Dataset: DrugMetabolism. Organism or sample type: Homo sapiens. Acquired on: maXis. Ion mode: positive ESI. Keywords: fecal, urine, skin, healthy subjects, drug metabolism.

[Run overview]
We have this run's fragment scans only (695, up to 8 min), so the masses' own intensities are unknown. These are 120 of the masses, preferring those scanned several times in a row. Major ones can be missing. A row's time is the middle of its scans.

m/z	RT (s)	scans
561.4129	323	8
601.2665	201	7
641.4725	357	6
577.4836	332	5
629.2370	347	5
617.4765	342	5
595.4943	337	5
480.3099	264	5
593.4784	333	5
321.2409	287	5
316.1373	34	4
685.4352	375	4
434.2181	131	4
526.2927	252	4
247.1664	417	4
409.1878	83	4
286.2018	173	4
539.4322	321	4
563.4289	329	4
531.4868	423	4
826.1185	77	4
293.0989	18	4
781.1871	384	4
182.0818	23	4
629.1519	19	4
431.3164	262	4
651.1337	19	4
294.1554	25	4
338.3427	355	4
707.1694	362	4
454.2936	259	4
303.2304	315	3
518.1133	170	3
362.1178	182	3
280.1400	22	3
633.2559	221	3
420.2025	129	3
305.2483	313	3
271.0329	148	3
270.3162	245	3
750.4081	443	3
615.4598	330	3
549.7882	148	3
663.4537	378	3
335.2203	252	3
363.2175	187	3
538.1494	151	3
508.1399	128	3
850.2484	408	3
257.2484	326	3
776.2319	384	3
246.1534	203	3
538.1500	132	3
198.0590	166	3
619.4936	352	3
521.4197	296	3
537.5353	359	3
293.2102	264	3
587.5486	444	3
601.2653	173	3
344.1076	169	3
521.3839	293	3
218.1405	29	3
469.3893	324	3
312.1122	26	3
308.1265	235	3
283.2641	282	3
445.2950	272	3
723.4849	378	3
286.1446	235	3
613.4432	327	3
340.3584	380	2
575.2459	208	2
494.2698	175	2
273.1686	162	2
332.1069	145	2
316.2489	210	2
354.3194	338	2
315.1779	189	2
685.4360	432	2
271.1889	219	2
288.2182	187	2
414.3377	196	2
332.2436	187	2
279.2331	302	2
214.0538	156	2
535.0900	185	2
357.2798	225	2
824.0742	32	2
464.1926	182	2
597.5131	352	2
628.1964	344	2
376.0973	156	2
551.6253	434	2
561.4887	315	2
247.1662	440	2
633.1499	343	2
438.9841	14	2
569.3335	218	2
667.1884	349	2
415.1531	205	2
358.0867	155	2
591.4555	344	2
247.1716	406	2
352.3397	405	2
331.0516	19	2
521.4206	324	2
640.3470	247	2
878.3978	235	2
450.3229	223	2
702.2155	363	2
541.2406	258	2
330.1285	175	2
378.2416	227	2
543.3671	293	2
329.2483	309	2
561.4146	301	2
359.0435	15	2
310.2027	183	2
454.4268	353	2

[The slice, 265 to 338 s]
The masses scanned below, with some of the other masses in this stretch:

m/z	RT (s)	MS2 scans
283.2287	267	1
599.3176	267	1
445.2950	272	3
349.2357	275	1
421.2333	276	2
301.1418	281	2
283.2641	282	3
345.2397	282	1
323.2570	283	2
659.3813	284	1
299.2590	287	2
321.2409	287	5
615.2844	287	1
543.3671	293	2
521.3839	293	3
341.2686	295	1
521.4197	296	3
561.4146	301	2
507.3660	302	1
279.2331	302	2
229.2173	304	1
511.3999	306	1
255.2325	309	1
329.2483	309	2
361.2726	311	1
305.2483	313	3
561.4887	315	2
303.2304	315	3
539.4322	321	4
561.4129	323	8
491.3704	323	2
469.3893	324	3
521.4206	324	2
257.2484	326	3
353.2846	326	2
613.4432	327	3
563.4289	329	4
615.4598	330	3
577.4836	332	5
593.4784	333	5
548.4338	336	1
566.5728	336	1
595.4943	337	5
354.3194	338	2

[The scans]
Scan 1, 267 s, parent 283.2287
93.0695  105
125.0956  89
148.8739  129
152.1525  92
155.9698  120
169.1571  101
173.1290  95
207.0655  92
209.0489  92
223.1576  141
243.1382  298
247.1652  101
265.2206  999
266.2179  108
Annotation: No formula scored well. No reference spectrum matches.

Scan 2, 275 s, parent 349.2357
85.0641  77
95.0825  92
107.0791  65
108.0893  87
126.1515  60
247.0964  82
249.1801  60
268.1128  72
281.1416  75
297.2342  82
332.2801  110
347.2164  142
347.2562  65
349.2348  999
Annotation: Ion formula probably C19H34NaO4+. This ion alone may not settle the call.

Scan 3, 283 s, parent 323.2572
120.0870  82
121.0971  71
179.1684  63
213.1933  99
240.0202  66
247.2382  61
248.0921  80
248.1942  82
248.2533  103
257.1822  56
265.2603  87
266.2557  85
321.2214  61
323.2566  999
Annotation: Ion formula probably C20H35O3+. A better scan would help confirm this.

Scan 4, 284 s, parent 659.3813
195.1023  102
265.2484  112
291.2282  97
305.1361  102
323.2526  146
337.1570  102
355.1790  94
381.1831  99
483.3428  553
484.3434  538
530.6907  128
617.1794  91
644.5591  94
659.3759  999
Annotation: Ion formula probably C35H56NaO10+. A better scan would help confirm this.

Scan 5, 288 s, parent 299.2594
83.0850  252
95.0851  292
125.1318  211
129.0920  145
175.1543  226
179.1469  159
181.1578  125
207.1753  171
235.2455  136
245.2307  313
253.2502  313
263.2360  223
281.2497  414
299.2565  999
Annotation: Fragment formulas: 263.2360 C18H31O+, 181.1578 C12H21O+, 125.1318 C9H17+, 95.0851 C7H11+, 83.0850 C6H11+. The ion is C18H35O3+.

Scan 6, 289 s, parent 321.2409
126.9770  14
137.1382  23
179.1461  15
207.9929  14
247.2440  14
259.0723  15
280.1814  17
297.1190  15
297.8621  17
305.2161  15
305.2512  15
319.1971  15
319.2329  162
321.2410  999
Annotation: The ion is C18H34NaO3+. This ion alone may not settle the call.

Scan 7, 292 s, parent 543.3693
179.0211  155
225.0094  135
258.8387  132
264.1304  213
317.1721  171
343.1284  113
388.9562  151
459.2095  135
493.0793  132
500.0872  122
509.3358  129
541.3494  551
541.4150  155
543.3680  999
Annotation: Ion formula probably C31H52NaO6+. This ion alone may not settle the call. Much of the strong signal is not assigned to this ion.

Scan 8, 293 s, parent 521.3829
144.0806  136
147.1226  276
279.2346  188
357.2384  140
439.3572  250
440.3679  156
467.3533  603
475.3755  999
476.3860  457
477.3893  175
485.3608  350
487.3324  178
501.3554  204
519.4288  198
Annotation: Neutral losses: 2 H2O to 485.3608, CH2O2 to 475.3755. Ion formula probably C31H53O6+. A better scan would help confirm this.

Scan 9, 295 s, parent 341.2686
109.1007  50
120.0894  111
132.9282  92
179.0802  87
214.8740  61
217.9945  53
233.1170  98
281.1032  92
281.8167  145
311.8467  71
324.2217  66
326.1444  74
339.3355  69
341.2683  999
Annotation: Ion formula probably C18H38NaO4+. This ion alone may not settle the call.

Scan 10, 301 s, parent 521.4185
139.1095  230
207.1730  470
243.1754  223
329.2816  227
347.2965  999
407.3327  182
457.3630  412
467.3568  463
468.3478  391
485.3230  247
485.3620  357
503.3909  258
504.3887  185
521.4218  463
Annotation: Neutral losses: NH3 to 504.3887. No formula scored well. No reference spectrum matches.

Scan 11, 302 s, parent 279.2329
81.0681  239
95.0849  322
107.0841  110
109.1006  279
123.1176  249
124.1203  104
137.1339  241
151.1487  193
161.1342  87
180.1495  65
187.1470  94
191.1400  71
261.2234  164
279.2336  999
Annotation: Ranked ion formulas (unconfirmed): C18H31O2+, score 0.87. Assuming C18H31O2+: peaks explained: 109.1006 C8H13+, 95.0849 C7H11+. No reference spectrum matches.

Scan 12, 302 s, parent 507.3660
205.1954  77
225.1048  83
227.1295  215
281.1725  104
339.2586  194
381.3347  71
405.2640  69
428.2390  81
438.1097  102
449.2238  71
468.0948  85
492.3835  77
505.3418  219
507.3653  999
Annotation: Ion formula probably C30H51O6+. A better scan would help confirm this.

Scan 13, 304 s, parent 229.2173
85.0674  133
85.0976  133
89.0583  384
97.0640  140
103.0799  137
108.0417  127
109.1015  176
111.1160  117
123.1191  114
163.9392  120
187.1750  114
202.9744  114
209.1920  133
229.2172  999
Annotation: Peaks explained: 109.1015 C8H13+, 97.0640 C6H9O+. Ion C14H29O2+, likely [M+H]+ of C14H28O2; structure open.

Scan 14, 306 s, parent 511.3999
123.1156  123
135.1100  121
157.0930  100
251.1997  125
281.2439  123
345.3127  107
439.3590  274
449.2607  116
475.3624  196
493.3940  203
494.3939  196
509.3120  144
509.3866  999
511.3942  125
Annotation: Ion formula probably C30H55O6+.

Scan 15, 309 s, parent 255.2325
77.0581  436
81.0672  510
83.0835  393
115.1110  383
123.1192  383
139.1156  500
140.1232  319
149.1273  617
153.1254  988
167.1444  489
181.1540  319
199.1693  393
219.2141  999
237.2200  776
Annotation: Neutral losses: H2O to 237.2200, C4H8 to 199.1693. Assigned ions: 237.2200 C16H29O+, 199.1693 C12H23O2+, 115.1110 C7H15O+. Ion C16H31O2+, likely [M+H]+ of C16H30O2; structure open. Much of the strong signal is not assigned to this ion.

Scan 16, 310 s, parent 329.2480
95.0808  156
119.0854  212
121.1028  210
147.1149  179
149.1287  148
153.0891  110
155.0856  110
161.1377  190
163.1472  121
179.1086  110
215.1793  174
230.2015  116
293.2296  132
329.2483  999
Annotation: Peaks explained: 215.1793 C16H23+, 163.1472 C12H19+, 155.0856 C12H11+, 119.0854 C9H11+. The ion is C22H33O2+.

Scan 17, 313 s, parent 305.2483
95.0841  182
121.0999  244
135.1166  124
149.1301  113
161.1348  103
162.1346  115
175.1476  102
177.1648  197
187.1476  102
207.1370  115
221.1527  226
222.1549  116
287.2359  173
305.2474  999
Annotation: Neutral losses: H2O to 287.2359. Assigned ions: 287.2359 C20H31O+, 221.1527 C14H21O2+. The ion is C20H33O2+.

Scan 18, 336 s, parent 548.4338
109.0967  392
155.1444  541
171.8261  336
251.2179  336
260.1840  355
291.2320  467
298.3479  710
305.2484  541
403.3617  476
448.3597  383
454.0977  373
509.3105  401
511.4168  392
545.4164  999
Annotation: No formula scored well. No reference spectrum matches.

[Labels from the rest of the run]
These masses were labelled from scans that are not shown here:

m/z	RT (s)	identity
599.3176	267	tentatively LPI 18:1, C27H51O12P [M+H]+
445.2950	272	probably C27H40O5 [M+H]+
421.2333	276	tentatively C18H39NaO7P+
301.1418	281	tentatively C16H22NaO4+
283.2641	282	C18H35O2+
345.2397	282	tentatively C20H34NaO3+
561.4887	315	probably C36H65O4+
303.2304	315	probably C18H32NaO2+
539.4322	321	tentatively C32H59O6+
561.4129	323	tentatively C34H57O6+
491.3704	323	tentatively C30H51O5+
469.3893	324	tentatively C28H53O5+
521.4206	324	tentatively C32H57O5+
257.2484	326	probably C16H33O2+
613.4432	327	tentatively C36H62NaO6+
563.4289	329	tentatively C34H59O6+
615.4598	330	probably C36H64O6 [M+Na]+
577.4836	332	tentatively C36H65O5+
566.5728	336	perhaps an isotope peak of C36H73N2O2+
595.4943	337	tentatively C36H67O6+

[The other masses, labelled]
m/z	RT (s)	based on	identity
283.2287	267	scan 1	unknown
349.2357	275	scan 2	tentatively C19H34NaO4+
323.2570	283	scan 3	tentatively C20H35O3+
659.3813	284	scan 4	tentatively C35H56NaO10+
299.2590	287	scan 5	probably C18H35O3+
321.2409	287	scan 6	probably C18H34NaO3+
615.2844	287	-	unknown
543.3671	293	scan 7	tentatively C31H52NaO6+ (the spectrum may be mixed)
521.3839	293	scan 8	tentatively C31H53O6+
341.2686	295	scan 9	tentatively C18H38NaO4+
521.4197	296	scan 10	unknown
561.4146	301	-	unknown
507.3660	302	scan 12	tentatively C30H51O6+
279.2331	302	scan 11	unknown
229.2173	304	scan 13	probably C14H28O2 [M+H]+
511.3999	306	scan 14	tentatively C30H55O6+
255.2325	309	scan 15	probably C16H30O2 [M+H]+ (the spectrum may be mixed)
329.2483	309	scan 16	probably C22H33O2+
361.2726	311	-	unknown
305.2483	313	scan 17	probably C20H33O2+
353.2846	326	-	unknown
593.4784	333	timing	probably [M+H]+ of the molecule that gives 615.4598 (C36H64O6)
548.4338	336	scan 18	unknown
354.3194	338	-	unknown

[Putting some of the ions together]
- At 330 s, 2 masses probably come from one molecule, C36H64O6: 615.4598 [M+Na]+ and 593.4784 [M+H]+.